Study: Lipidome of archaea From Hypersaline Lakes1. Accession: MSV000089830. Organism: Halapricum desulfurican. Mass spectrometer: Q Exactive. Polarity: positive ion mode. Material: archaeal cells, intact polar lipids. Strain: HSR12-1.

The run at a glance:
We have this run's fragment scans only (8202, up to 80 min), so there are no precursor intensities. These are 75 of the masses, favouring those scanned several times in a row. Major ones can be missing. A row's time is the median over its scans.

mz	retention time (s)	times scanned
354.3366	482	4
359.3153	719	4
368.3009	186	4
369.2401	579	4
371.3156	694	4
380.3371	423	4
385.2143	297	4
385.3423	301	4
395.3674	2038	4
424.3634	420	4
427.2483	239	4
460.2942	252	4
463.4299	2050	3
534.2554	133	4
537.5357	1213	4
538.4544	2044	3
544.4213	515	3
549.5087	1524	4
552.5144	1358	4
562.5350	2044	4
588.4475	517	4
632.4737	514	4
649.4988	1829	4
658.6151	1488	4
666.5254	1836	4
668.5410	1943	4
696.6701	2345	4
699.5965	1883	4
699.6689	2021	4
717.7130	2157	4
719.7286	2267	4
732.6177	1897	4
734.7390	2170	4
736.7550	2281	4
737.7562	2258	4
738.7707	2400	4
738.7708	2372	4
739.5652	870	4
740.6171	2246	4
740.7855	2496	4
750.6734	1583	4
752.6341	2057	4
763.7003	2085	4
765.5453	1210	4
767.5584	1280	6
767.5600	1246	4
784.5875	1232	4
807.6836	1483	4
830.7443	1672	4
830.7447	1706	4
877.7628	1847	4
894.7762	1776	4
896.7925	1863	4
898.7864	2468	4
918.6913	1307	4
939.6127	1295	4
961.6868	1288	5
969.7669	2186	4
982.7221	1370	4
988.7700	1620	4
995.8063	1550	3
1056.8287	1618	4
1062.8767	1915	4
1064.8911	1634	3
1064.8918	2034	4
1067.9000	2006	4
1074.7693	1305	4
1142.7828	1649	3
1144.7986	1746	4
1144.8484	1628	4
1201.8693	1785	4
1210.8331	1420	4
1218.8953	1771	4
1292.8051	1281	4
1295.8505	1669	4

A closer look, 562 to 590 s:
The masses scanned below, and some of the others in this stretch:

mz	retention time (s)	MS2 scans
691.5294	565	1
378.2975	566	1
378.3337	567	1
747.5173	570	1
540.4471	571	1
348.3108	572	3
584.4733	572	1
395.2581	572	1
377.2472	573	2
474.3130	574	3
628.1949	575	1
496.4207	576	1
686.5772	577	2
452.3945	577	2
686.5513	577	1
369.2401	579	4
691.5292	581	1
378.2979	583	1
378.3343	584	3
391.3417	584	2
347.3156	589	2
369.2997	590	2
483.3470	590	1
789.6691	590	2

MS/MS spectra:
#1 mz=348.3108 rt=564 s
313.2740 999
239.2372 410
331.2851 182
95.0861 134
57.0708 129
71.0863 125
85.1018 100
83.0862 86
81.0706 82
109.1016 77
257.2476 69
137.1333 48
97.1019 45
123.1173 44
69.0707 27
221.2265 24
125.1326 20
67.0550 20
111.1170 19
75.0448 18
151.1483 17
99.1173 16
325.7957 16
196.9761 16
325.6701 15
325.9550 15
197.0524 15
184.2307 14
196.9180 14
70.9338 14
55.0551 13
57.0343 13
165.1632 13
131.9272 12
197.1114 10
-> The ion is C19H42NO4+. Confidence 1.00. Likely class: Glycerolipids.
Peak formulas, by exact mass: m/z 57.0708 C4H9+; m/z 71.0863 C5H11+; m/z 81.0706 C6H9+; m/z 83.0862 C6H11+; m/z 85.1018 C6H13+; m/z 95.0861 C7H11+; m/z 97.1019 C7H13+; m/z 109.1016 C8H13+; m/z 123.1173 C9H15+; m/z 137.1333 C10H17+; m/z 239.2372 C16H31O+; m/z 331.2851 C19H39O4+ (NH3 lost)

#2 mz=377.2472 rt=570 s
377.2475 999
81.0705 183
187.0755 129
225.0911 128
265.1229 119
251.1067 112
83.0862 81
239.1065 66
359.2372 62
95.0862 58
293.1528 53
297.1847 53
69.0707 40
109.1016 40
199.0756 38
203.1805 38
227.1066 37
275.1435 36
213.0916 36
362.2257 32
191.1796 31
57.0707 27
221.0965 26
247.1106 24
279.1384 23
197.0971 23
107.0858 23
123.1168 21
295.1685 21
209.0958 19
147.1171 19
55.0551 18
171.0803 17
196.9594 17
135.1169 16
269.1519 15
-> Best ion formula, uncertain: C26H33O2+. Confidence 0.52.
Peak formulas, by exact mass: m/z 55.0551 C4H7+; m/z 57.0707 C4H9+; m/z 69.0707 C5H9+; m/z 81.0705 C6H9+; m/z 83.0862 C6H11+; m/z 95.0862 C7H11+; m/z 107.0858 C8H11+; m/z 109.1016 C8H13+; m/z 123.1168 C9H15+; m/z 135.1169 C10H15+; m/z 147.1171 C11H15+; m/z 171.0803 C12H11O+; m/z 187.0755 C12H11O2+; m/z 191.1796 C14H23+; m/z 197.0971 C14H13O+; m/z 199.0756 C13H11O2+; m/z 203.1805 C15H23+; m/z 213.0916 C14H13O2+; m/z 221.0965 C16H13O+; m/z 225.0911 C15H13O2+; m/z 265.1229 C18H17O2+; m/z 275.1435 C20H19O+; m/z 279.1384 C19H19O2+ (C7H14 lost); m/z 362.2257 C25H30O2+•; m/z 377.2475 C26H33O2+ (precursor)
Ranked candidates for C26H32O2 [M+H]+: CC(C)=CCCC(C)=CCCC(C)=CCC1=C(C)C(=O)c2ccccc2C1=O (38%); CC(C)=CCCC(C)=CCCC1(C)C=Cc2c(C)c(O)c3ccccc3c2O1 (8%); none of these (54%)

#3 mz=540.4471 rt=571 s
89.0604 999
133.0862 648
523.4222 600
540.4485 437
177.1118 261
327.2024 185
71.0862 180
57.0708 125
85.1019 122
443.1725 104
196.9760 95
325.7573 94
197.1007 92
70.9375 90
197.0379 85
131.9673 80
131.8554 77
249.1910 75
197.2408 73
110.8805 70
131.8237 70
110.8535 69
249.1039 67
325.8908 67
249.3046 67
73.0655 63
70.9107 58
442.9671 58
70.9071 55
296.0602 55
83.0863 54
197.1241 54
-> Likely formula C28H58O8 ([M+NH4]+, ion C28H62NO8+). Confidence 0.74. Likely class: Organooxygen compounds.
Peak formulas, by exact mass: m/z 57.0708 C4H9+; m/z 71.0862 C5H11+; m/z 73.0655 C4H9O+; m/z 83.0863 C6H11+; m/z 85.1019 C6H13+; m/z 327.2024 C14H31O8+; m/z 523.4222 C28H59O8+ (NH3 lost); m/z 540.4485 C28H62NO8+ (precursor)
Ranked candidates for C28H58O8 [M+NH4]+: CCCCCCCCCCCCCCOCCOCCOCCOCCOCCOCCOCCO (39%); none of these (61%)

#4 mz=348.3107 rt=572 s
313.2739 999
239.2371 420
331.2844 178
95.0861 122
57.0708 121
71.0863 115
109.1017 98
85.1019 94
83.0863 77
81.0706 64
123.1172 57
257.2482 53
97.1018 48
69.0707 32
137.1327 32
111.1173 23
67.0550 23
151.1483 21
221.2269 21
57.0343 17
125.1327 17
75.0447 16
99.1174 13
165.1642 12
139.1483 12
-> The ion is C19H42NO4+.

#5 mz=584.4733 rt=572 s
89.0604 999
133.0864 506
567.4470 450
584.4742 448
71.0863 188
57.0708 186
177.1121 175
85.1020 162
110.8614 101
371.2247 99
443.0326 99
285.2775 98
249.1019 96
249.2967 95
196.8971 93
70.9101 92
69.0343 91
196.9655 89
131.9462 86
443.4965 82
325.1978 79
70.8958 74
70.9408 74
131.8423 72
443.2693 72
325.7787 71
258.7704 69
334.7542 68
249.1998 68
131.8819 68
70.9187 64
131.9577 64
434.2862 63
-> [M+NH4]+ of C30H62O9; a weak lead is CCCCCCCCCCCCCCOCCOCCOCCOCCOCCOCCOCCOCCO or something close to it. Confidence 0.66. Likely class: Organooxygen compounds.
Peak formulas, by exact mass: m/z 57.0708 C4H9+; m/z 69.0343 C4H5O+; m/z 71.0863 C5H11+; m/z 85.1020 C6H13+; m/z 89.0604 C4H9O2+; m/z 133.0864 C6H13O3+; m/z 177.1121 C8H17O4+; m/z 584.4742 C30H66NO9+ (precursor)

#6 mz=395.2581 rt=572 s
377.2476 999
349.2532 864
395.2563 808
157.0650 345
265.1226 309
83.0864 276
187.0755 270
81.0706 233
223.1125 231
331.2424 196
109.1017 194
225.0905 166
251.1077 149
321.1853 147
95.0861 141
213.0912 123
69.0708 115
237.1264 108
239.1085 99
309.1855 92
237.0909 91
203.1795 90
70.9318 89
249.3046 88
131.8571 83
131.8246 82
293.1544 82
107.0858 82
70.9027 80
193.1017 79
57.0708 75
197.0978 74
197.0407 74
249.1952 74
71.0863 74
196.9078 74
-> Losses from the precursor: CH2O2 to 349.2532, CH2O2 + H2O to 331.2424. Fragments with one fitting formula: 109.1017 C8H13+, 107.0858 C8H11+, 95.0861 C7H11+, 83.0864 C6H11+, 81.0706 C6H9+, 71.0863 C5H11+. No formula scored well. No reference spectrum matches.

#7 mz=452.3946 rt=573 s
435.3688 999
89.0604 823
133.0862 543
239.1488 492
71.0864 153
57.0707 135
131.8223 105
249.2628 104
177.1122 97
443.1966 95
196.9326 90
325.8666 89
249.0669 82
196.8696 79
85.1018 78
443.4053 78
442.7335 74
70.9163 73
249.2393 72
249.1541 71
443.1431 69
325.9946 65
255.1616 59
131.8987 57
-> Losses from the precursor: NH3 to 435.3688. Fragments with one fitting formula: 133.0862 C6H13O3+, 89.0604 C4H9O2+, 85.1018 C6H13+, 71.0864 C5H11+. No formula scored well. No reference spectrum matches.

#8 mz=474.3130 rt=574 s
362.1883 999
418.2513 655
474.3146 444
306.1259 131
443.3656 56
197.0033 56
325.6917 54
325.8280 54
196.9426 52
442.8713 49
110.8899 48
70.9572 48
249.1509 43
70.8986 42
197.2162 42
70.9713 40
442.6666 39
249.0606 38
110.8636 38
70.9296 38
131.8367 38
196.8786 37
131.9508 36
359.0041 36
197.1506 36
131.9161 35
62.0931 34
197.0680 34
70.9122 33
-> Best ion formula, uncertain: C28H45NO3P+. A better scan would help confirm this.

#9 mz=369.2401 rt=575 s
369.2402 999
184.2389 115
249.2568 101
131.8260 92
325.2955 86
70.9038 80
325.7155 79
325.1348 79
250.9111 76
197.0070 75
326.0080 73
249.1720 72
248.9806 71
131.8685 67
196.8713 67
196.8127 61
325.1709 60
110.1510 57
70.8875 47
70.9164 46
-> Best ion formula, uncertain: C22H34NaO3+. A better scan would help confirm this.

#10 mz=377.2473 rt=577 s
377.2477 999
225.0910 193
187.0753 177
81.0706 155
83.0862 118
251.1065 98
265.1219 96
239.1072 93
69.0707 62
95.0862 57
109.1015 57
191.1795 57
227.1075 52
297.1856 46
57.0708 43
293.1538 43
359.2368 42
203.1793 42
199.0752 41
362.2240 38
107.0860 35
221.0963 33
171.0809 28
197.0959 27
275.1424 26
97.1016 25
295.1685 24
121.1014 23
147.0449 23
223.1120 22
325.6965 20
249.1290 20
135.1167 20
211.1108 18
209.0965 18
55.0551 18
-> Best ion formula, uncertain: C26H33O2+. Confidence 0.52.
Peak formulas, by exact mass: m/z 55.0551 C4H7+; m/z 57.0708 C4H9+; m/z 69.0707 C5H9+; m/z 81.0706 C6H9+; m/z 83.0862 C6H11+; m/z 95.0862 C7H11+; m/z 97.1016 C7H13+; m/z 107.0860 C8H11+; m/z 109.1015 C8H13+; m/z 121.1014 C9H13+; m/z 135.1167 C10H15+; m/z 147.0449 C9H7O2+; m/z 171.0809 C12H11O+; m/z 187.0753 C12H11O2+; m/z 191.1795 C14H23+; m/z 209.0965 C15H13O+; m/z 221.0963 C16H13O+; m/z 223.1120 C16H15O+; m/z 227.1075 C15H15O2+; m/z 239.1072 C16H15O2+; m/z 249.1290 C18H17O+; m/z 297.1856 C20H25O2+ (C6H8 lost); m/z 377.2477 C26H33O2+ (precursor)
Ranked candidates for C26H32O2 [M+H]+: CC(C)=CCCC(C)=CCCC(C)=CCC1=C(C)C(=O)c2ccccc2C1=O (38%); CC(C)=CCCC(C)=CCCC1(C)C=Cc2c(C)c(O)c3ccccc3c2O1 (8%); none of these (54%)

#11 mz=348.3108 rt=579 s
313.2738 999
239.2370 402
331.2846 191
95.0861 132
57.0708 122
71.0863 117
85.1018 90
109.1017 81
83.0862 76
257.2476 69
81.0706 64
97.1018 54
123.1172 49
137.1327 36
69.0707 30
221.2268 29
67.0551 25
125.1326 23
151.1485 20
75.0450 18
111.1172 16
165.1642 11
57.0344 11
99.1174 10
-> The ion is C19H42NO4+.

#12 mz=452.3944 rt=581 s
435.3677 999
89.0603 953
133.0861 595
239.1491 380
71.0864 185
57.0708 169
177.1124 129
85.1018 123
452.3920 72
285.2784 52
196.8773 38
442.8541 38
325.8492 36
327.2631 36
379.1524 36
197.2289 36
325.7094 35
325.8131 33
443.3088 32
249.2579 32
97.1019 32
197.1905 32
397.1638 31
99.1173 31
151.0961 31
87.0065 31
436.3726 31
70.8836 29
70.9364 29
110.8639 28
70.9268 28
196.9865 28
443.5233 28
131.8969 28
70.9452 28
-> The ion is C24H54NO6+. Confidence 1.00. Likely class: Organooxygen compounds.
Peak formulas, by exact mass: m/z 57.0708 C4H9+; m/z 71.0864 C5H11+; m/z 85.1018 C6H13+; m/z 239.1491 C10H23O6+; m/z 452.3920 C24H54NO6+ (precursor)

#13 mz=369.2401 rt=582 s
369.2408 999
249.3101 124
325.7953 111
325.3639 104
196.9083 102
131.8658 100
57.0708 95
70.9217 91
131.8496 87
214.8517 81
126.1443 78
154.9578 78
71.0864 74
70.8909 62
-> Best ion formula, uncertain: C22H34NaO3+. A better scan would help confirm this.

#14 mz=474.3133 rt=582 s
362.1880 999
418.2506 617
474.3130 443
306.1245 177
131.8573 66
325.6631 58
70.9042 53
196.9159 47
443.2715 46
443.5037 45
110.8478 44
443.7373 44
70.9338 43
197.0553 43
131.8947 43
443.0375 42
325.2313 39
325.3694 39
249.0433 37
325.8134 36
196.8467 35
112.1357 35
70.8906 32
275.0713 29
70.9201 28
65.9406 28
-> Best ion formula, uncertain: C28H45NO3P+. A better scan would help confirm this.

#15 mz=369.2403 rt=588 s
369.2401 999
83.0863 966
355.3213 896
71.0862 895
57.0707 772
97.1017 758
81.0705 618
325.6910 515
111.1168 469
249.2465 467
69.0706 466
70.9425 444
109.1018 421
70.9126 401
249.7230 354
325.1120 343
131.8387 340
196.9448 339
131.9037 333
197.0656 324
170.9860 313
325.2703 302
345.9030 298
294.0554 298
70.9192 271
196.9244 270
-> Best ion formula, uncertain: C22H34NaO3+. A better scan would help confirm this.

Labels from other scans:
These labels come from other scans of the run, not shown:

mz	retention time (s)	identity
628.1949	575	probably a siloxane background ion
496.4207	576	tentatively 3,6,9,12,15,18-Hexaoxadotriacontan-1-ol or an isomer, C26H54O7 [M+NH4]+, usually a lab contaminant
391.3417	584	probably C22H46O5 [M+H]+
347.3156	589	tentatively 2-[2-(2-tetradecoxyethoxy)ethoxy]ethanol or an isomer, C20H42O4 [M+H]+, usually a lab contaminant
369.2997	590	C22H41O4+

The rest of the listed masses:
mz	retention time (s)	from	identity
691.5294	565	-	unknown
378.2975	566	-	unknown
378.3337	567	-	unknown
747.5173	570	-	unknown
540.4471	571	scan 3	probably C28H58O8 [M+NH4]+
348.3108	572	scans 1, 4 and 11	C19H42NO4+
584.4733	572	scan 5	tentatively CCCCCCCCCCCCCCOCCOCCOCCOCCOCCOCCOCCOCCO or an isomer, C30H62O9 [M+NH4]+, usually a lab contaminant
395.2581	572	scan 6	unknown
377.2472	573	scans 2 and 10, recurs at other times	tentatively C26H33O2+ (perhaps background, or a peak's tail)
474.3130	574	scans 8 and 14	tentatively C28H45NO3P+
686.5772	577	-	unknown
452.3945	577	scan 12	C24H54NO6+
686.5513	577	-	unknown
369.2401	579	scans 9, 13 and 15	tentatively C22H34NaO3+
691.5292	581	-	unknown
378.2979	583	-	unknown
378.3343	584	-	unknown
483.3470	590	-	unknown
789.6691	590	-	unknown